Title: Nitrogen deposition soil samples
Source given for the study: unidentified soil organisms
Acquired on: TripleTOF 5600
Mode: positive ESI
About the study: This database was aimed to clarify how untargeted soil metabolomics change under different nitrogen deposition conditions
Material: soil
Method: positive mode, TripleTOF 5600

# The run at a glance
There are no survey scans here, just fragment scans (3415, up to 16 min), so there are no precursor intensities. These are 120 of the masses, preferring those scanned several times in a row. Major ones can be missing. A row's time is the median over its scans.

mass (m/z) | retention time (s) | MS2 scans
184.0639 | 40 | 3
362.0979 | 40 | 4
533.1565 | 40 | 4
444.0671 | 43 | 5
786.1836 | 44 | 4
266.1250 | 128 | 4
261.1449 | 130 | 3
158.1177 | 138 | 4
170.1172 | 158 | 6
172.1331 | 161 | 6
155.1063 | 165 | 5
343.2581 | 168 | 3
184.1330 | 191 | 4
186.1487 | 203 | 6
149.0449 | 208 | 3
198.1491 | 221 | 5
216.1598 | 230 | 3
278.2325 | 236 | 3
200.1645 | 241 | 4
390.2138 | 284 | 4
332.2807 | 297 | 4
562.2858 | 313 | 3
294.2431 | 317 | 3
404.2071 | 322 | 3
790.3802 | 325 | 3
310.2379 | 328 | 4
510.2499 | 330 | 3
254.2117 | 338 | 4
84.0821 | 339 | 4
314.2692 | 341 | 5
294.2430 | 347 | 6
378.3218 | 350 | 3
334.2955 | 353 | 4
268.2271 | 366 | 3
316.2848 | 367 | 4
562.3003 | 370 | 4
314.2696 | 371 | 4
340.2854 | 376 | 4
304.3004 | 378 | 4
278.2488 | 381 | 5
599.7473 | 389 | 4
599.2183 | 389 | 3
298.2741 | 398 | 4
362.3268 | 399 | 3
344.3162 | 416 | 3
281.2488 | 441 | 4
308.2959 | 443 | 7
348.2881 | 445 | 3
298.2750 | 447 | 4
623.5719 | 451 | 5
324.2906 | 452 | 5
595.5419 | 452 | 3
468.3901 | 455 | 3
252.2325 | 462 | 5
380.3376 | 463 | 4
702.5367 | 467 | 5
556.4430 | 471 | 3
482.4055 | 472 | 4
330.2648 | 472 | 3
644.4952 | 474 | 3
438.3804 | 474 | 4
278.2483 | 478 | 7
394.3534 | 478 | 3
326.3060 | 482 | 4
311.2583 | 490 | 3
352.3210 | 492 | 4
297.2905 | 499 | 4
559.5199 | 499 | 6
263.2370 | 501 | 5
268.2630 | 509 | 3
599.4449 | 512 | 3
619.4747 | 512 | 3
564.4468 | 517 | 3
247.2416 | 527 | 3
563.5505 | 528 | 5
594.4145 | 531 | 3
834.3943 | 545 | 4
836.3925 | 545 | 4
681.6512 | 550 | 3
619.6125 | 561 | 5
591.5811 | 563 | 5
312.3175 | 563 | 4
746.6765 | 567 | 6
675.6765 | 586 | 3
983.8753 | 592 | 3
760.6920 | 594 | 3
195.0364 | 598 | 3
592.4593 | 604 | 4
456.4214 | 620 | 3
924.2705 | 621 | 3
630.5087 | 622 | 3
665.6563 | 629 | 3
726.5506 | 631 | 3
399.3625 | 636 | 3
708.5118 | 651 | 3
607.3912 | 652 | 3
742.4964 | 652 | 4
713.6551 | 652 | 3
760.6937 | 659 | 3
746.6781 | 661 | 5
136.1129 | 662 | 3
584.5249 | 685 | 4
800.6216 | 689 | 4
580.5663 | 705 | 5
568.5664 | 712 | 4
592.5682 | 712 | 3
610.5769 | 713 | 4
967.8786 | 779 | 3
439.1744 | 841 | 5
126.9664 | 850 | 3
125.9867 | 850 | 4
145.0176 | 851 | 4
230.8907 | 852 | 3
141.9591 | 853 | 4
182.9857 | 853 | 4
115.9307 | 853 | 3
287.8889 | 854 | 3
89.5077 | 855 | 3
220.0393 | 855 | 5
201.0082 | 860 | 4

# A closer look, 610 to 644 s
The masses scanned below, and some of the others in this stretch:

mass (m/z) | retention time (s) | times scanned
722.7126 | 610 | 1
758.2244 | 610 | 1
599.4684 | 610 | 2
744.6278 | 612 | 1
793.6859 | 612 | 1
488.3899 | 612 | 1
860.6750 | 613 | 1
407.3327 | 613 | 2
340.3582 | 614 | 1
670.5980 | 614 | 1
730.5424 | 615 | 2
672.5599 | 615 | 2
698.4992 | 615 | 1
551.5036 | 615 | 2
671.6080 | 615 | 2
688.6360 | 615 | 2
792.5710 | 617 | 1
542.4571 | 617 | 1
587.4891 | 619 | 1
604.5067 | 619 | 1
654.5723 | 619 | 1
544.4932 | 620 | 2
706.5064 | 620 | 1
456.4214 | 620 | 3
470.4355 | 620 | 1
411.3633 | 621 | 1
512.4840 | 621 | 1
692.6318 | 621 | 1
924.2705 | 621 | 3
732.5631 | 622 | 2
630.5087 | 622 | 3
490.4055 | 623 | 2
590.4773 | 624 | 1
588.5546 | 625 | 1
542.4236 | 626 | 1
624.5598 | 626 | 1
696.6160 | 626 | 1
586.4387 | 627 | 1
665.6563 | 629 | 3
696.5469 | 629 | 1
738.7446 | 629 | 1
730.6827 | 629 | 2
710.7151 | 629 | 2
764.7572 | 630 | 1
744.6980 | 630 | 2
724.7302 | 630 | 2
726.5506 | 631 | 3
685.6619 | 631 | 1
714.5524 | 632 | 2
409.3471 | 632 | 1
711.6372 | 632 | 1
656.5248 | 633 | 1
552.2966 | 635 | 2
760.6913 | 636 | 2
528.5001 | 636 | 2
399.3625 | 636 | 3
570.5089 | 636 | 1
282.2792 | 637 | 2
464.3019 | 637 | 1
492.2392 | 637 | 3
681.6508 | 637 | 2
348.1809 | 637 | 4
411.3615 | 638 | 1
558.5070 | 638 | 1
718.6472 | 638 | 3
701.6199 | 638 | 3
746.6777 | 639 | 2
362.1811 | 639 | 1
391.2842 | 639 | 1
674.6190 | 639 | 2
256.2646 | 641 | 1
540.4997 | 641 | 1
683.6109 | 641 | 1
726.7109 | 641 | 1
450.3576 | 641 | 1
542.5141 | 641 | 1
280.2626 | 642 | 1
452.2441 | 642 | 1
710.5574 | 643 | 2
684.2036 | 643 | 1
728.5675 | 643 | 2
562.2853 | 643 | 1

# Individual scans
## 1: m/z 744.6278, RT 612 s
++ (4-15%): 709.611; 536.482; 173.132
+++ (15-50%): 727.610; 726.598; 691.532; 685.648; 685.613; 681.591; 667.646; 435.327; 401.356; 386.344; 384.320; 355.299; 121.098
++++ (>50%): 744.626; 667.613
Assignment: Not annotated.

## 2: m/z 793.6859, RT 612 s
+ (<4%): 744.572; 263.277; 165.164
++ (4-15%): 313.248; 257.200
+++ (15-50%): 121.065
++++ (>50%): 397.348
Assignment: Ion formula C56H89O2+; adduct and structure open.
Annotated peaks:
  m/z 121.065 C8H9O+
  m/z 397.348 C28H45O+

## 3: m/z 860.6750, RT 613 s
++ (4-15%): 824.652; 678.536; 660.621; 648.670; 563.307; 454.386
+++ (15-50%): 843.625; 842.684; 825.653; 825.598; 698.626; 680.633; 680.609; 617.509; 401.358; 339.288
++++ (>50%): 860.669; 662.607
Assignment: Losses from the precursor: 2 H2O to 824.652, C6H10O5 to 698.626, C6H12O6 to 680.609.

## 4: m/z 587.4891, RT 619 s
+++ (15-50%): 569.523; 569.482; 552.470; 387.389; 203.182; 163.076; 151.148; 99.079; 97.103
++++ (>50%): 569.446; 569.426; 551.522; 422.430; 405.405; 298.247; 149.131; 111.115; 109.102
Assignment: Losses from the precursor: H2O to 569.482. Small ions: 109.102 C8H13+, 97.103 C7H13+.

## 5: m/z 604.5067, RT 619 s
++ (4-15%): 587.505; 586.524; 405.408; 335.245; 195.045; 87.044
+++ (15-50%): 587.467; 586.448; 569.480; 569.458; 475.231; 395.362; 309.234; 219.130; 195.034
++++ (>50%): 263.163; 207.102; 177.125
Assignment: Small ions: 87.044 C4H7O2+.

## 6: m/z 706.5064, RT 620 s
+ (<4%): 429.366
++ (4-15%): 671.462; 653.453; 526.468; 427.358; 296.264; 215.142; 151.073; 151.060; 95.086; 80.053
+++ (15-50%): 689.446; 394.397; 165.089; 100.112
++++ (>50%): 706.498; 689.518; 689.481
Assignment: Losses from the precursor: NH3 to 689.481. Small ions: 100.112 C6H14N+, 95.086 C7H11+.

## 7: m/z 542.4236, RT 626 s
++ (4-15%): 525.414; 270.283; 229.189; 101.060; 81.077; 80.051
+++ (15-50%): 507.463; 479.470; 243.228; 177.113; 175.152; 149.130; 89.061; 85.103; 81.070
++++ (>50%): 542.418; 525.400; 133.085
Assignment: Losses from the precursor: NH3 to 525.400. Small ions: 89.061 C4H9O2+, 80.051 C5H6N+. Possible markers: 89.061 (polyethylene glycol unit).

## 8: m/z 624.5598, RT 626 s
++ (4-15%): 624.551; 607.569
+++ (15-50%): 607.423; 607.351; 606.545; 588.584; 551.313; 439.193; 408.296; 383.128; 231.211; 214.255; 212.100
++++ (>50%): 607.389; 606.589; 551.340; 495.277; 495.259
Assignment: Losses from the precursor: HCl to 588.584.

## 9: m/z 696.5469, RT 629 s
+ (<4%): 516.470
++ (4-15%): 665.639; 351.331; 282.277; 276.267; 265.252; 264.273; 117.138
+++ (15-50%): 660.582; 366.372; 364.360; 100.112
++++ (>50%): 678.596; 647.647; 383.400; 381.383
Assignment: Ion formula probably C40H74NO8+. Another ion of the same compound would help confirm this.

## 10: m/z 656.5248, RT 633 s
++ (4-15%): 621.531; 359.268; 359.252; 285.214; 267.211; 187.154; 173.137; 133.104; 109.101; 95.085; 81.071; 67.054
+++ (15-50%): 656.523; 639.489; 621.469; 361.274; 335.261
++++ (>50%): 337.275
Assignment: Ion formula C41H70NO5+; adduct and structure open.
Annotated peaks:
  m/z 67.054 C5H7+
  m/z 81.071 C6H9+
  m/z 95.085 C7H11+
  m/z 109.101 C8H13+
  m/z 267.211 C20H27+
  m/z 335.261 C21H35O3+
  m/z 337.275 C21H37O3+
  m/z 361.274 C23H37O3+
  m/z 656.523 C41H70NO5+ (precursor)

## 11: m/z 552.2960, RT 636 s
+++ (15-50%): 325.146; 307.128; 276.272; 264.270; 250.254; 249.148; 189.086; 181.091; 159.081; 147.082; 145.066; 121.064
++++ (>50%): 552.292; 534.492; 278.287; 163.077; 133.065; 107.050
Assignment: Ion formula probably C32H42NO7+.

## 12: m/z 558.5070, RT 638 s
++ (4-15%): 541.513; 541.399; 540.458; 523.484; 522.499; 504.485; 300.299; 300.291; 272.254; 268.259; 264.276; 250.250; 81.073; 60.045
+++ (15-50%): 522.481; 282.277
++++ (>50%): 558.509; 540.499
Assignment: Losses from the precursor: H2O to 540.499. Formula candidates: C33H68NO5+ 0.87. The first would be C33H67NO5 as [M+H]+. Assuming C33H68NO5+: fragments: 540.499 C33H66NO4+, 300.291 C18H38NO2+, 282.277 C18H36NO+, 60.045 C2H6NO+.

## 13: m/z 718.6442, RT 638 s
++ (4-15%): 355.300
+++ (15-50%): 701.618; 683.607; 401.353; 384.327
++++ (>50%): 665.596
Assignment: Ion C44H84N3O4+, likely [M+NH4]+ of C44H80N2O4; structure open.
Annotated peaks:
  m/z 355.300 C25H39O+
  m/z 384.327 C26H42NO+
  m/z 401.353 C26H45N2O+
  m/z 665.596 C44H77N2O2+ (loss of 2 H2O + NH3)
  m/z 683.607 C44H79N2O3+ (loss of H2O + NH3)
  m/z 701.618 C44H81N2O4+ (loss of NH3)

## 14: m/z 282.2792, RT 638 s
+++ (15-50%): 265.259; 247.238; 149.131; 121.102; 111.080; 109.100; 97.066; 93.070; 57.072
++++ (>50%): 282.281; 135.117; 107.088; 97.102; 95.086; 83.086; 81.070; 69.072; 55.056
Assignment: Ion formula C18H36NO+; adduct and structure open. May be an in-source fragment.
Annotated peaks:
  m/z 81.070 C6H9+
  m/z 83.086 C6H11+
  m/z 93.070 C7H9+
  m/z 95.086 C7H11+
  m/z 97.066 C6H9O+
  m/z 97.102 C7H13+
  m/z 109.100 C8H13+
  m/z 111.080 C7H11O+
  m/z 121.102 C9H13+
  m/z 135.117 C10H15+
  m/z 149.131 C11H17+
  m/z 282.281 C18H36NO+ (precursor)

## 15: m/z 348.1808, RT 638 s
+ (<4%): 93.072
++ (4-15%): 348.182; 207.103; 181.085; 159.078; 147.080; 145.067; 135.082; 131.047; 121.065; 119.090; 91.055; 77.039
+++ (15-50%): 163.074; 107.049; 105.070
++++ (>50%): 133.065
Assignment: Ion C19H26NO5+, likely [M+NH4]+ of C19H22O5; structure open.
Candidates for C19H22O5 [M+NH4]+, with the chance of each:
  OCC(O)COc1ccc(Cc2ccc(OCC3CO3)cc2)cc1: 0.18
  OCC(O)COc1ccccc1Cc1ccccc1OCC1CO1: 0.06
  OCC(O)COc1ccccc1Cc1ccc(OCC2CO2)cc1: 0.05
  none of these: 0.71
Annotated peaks:
  m/z 77.039 C6H5+
  m/z 91.055 C7H7+
  m/z 105.070 C8H9+
  m/z 107.049 C7H7O+
  m/z 121.065 C8H9O+
  m/z 133.065 C9H9O+
  m/z 135.082 C9H11O+
  m/z 147.080 C10H11O+
  m/z 181.085 C10H13O3+
  m/z 207.103 C12H15O3+
  m/z 348.182 C19H26NO5+ (precursor)

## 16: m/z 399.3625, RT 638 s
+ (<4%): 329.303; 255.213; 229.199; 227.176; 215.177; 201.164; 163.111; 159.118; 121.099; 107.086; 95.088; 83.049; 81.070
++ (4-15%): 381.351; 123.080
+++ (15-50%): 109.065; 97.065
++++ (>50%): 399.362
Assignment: [M+H]+ of C28H46O; best candidate, uncertain: campest-4-en-3-one, CC(C)C(C)CCC(C)C1CCC2C3CCC4=CC(=O)CCC4(C)C3CCC12C. Class: Steroids and steroid derivatives.
Candidates for C28H46O [M+H]+, with the chance of each:
  campest-4-en-3-one, CC(C)C(C)CCC(C)C1CCC2C3CCC4=CC(=O)CCC4(C)C3CCC12C: 0.68
  CCC(C)CCCC(C)C1CCC2C3CCC4=CC(=O)CCC4(C)C3CCC12C: 0.03
  none of these: 0.29
Annotated peaks:
  m/z 81.070 C6H9+
  m/z 83.049 C5H7O+
  m/z 97.065 C6H9O+
  m/z 107.086 C8H11+
  m/z 109.065 C7H9O+
  m/z 123.080 C8H11O+
  m/z 159.118 C12H15+
  m/z 163.111 C11H15O+
  m/z 201.164 C15H21+
  m/z 255.213 C19H27+
  m/z 381.351 C28H45+ (loss of H2O)
  m/z 399.362 C28H47O+ (precursor)

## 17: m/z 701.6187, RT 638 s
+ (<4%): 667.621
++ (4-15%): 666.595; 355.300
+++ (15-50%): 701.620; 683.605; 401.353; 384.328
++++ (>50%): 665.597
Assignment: [M+H]+ of C44H80N2O4; a weak lead is CCCCCCC(O)CCCCCCCCCCC(=O)NCc1cccc(CNC(=O)CCCCCCCCCCC(O)CCCCCC)c1 or something close to it. Class: Fatty Acyls.
Annotated peaks:
  m/z 355.300 C25H39O+
  m/z 384.328 C26H42NO+
  m/z 401.353 C26H45N2O+
  m/z 665.597 C44H77N2O2+ (loss of 2 H2O)
  m/z 683.605 C44H79N2O3+ (loss of H2O)
  m/z 701.620 C44H81N2O4+ (precursor)

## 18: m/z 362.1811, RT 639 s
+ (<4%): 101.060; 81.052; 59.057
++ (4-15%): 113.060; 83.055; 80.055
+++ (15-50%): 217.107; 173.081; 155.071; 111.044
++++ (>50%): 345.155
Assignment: [M+NH4]+ of C16H24O8; best candidate, uncertain: 1,4,11,14-tetraoxacycloicosane-5,10,15,20-tetrone, O=C1CCCCC(=O)OCCOC(=O)CCCCC(=O)OCCO1.
Candidates for C16H24O8 [M+NH4]+, with the chance of each:
  1,4,11,14-tetraoxacycloicosane-5,10,15,20-tetrone, O=C1CCCCC(=O)OCCOC(=O)CCCCC(=O)OCCO1: 0.53
  1,6,11,16-tetraoxacycloicosane-2,5,12,15-tetrone, O=C1CCC(=O)OCCCCOC(=O)CCC(=O)OCCCCO1: 0.03
  none of these: 0.44
Annotated peaks:
  m/z 111.044 C6H7O2+
  m/z 113.060 C6H9O2+
  m/z 155.071 C8H11O3+
  m/z 173.081 C8H13O4+
  m/z 217.107 C10H17O5+
  m/z 345.155 C16H25O8+ (loss of NH3)

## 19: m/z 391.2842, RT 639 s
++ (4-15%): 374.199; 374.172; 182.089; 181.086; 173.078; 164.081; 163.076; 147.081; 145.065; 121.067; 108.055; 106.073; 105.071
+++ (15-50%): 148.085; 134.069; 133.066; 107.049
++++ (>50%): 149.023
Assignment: Ion C24H39O4+, likely [M+H]+ of C24H38O4; structure open.
Annotated peaks:
  m/z 105.071 C8H9+
  m/z 107.049 C7H7O+
  m/z 133.066 C9H9O+
  m/z 145.065 C10H9O+
  m/z 147.081 C10H11O+
  m/z 149.023 C8H5O3+
  m/z 163.076 C10H11O2+
  m/z 181.086 C10H13O3+

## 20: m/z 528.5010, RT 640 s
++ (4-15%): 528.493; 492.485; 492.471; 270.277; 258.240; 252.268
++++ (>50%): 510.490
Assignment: A weak lead: Cer 32:0;O3, C32H65NO4, [M+H]+.
Annotated peaks:
  m/z 252.268 C17H34N+
  m/z 270.277 C17H36NO+
  m/z 510.490 C32H64NO3+ (loss of H2O)

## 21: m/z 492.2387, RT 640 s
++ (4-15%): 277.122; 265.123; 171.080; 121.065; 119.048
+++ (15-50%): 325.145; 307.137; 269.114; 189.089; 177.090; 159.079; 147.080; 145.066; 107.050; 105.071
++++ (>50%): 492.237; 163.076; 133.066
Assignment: Ion C29H34NO6+, likely [M+NH4]+ of C29H30O6; structure open.
Candidates for C29H30O6 [M+NH4]+, with the chance of each:
  c1ccc(OCC2CO2)c(Cc2cccc(Cc3ccccc3OCC3CO3)c2OCC2CO2)c1: 0.09
  CC(c1ccc(OCC2CO2)cc1)(c1ccc(OCC2CO2)cc1)c1ccc(OCC2CO2)cc1: 0.06
  c1cc(OCC2CO2)ccc1Cc1ccc(Cc2ccc(OCC3CO3)cc2)c(OCC2CO2)c1: 0.04
  none of these: 0.81
Annotated peaks:
  m/z 105.071 C8H9+
  m/z 107.050 C7H7O+
  m/z 121.065 C8H9O+
  m/z 133.066 C9H9O+
  m/z 145.066 C10H9O+
  m/z 147.080 C10H11O+
  m/z 159.079 C11H11O+
  m/z 163.076 C10H11O2+
  m/z 171.080 C12H11O+
  m/z 265.123 C18H17O2+
  m/z 277.122 C19H17O2+
  m/z 325.145 C20H21O4+
  m/z 492.237 C29H34NO6+ (precursor)

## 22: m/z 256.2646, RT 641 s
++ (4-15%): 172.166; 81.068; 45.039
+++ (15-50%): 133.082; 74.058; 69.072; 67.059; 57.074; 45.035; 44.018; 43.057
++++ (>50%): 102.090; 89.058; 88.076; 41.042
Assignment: Small ions: 88.076 C4H10NO+, 45.035 C2H5O+.

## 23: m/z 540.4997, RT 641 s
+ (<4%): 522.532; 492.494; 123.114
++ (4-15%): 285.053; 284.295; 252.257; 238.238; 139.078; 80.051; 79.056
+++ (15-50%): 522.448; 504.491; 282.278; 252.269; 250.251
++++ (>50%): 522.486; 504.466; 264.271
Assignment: Ion formula C33H66NO4+; adduct and structure open.
Annotated peaks:
  m/z 79.056 C6H7+
  m/z 80.051 C5H6N+
  m/z 250.251 C17H32N+
  m/z 252.269 C17H34N+
  m/z 264.271 C18H34N+
  m/z 282.278 C18H36NO+
  m/z 284.295 C18H38NO+
  m/z 522.486 C33H64NO3+ (loss of H2O)

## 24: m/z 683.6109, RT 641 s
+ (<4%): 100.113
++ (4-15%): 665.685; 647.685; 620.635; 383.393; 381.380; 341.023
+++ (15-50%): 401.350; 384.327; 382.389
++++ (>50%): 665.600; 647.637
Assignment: Ion formula probably C44H79N2O3+. Another ion of the same compound would help confirm this.

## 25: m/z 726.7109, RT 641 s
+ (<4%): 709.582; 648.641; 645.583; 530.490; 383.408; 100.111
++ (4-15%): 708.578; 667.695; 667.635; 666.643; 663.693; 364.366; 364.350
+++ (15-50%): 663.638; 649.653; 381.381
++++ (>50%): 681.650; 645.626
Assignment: Losses from the precursor: C2H7N to 681.650. Formula candidates: C49H92NO2+ 0.70. Assuming C49H92NO2+: fragments: 681.650 C47H85O2+, 667.635 C46H83O2+.

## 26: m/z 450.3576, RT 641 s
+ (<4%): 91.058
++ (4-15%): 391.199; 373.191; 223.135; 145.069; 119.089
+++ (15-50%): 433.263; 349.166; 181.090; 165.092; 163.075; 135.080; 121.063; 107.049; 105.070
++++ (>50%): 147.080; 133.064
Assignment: Ion formula probably C27H48NO4+.
Annotated peaks:
  m/z 105.070 C8H9+
  m/z 107.049 C7H7O+
  m/z 133.064 C9H9O+
  m/z 135.080 C9H11O+
  m/z 147.080 C10H11O+
  m/z 163.075 C10H11O2+
  m/z 165.092 C10H13O2+
  m/z 223.135 C13H19O3+

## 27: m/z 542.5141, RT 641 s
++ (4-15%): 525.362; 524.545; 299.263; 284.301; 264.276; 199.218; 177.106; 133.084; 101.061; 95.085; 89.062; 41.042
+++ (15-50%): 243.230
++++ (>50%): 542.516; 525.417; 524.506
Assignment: Ion formula probably C33H68NO4+.
Annotated peaks:
  m/z 95.085 C7H11+
  m/z 101.061 C5H9O2+
  m/z 524.506 C33H66NO3+ (loss of H2O)
  m/z 542.516 C33H68NO4+ (precursor)

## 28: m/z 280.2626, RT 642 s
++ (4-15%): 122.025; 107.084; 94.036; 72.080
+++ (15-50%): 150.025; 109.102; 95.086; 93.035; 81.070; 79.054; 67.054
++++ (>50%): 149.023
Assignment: Small ions: 109.102 C8H13+, 95.086 C7H11+, 72.080 C4H10N+.

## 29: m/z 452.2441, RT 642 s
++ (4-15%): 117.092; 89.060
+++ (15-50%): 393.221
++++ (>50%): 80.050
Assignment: Small ions: 117.092 C6H13O2+, 89.060 C4H9O2+, 80.050 C5H6N+.

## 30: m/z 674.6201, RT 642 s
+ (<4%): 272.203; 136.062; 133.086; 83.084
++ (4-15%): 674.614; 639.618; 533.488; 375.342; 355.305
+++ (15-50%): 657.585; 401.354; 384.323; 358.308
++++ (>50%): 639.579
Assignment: Ion formula probably C42H80N3O3+. Another ion of the same compound would help confirm this.
Annotated peaks:
  m/z 358.308 C19H40N3O3+
  m/z 384.323 C21H42N3O3+
  m/z 401.354 C26H45N2O+
  m/z 639.579 C42H75N2O2+ (loss of H2O + NH3)
  m/z 674.614 C42H80N3O3+ (precursor)

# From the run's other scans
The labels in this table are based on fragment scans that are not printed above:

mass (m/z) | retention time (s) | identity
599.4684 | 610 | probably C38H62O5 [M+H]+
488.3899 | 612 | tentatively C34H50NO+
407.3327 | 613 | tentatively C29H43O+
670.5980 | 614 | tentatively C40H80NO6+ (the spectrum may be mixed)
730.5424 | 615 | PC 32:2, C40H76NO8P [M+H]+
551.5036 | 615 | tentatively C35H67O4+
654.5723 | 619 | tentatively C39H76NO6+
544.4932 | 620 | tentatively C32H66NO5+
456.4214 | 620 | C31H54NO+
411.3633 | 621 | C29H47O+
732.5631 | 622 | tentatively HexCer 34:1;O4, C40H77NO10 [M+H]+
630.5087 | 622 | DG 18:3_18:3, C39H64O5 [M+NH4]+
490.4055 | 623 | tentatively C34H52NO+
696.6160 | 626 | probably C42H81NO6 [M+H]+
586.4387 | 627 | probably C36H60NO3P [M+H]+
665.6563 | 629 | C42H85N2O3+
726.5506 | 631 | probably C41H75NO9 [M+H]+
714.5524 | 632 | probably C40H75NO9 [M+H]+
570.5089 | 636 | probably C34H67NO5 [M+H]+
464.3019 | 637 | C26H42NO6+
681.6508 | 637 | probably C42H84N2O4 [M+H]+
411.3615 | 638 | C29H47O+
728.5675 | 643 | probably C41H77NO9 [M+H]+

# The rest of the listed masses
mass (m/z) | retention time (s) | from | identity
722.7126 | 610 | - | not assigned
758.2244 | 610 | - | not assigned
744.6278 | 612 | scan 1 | not assigned
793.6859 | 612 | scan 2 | C56H89O2+
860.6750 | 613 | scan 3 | not assigned
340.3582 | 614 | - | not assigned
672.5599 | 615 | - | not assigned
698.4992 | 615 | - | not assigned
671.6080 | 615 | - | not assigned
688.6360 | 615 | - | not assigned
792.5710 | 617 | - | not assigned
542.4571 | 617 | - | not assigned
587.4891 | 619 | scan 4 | not assigned
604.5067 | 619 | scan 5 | not assigned
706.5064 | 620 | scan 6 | not assigned
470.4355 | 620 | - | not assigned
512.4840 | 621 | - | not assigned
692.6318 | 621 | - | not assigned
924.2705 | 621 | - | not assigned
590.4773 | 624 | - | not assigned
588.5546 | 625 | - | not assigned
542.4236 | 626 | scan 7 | not assigned
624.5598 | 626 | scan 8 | not assigned
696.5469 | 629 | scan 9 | tentatively C40H74NO8+
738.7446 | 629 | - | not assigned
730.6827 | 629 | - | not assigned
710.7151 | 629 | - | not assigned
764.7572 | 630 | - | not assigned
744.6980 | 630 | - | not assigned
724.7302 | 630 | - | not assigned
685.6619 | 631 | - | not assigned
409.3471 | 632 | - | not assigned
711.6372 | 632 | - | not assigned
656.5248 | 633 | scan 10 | C41H70NO5+
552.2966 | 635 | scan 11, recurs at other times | tentatively C32H42NO7+ (perhaps background, or a peak's tail)
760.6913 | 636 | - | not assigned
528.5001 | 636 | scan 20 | tentatively Cer 32:0;O3, C32H65NO4 [M+H]+
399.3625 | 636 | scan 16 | tentatively campest-4-en-3-one, C28H46O [M+H]+
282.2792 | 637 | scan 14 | C18H36NO+
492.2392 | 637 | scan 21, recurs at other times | probably C29H30O6 [M+NH4]+ (perhaps background, or a peak's tail)
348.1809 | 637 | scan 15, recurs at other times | probably C19H22O5 [M+NH4]+ (perhaps background, or a peak's tail)
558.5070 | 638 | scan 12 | not assigned
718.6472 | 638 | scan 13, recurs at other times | probably C44H80N2O4 [M+NH4]+ (perhaps background, or a peak's tail)
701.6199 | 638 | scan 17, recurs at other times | tentatively CCCCCCC(O)CCCCCCCCCCC(=O)NCc1cccc(CNC(=O)CCCCCCCCCCC(O)CCCCCC)c1 or an isomer, C44H80N2O4 [M+H]+, usually a lab contaminant (perhaps background, or a peak's tail)
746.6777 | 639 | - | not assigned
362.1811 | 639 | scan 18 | tentatively 1,4,11,14-tetraoxacycloicosane-5,10,15,20-tetrone, C16H24O8 [M+NH4]+, usually a lab contaminant
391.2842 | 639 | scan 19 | probably C24H38O4 [M+H]+
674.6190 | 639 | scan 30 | tentatively C42H80N3O3+
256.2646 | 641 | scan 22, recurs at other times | not assigned (perhaps background, or a peak's tail)
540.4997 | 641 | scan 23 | C33H66NO4+
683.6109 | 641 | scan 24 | tentatively C44H79N2O3+
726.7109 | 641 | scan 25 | not assigned
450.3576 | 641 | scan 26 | tentatively C27H48NO4+
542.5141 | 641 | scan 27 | tentatively C33H68NO4+
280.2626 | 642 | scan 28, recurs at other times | not assigned (perhaps background, or a peak's tail)
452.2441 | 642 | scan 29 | not assigned
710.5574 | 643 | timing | probably [M+H-H2O]+ of the molecule that gives 728.5675 (C41H77NO9)
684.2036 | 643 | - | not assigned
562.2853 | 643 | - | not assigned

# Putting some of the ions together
- At 643 s, 2 masses probably come from one molecule, C41H77NO9: 728.5675 [M+H]+ and 710.5574 [M+H-H2O]+.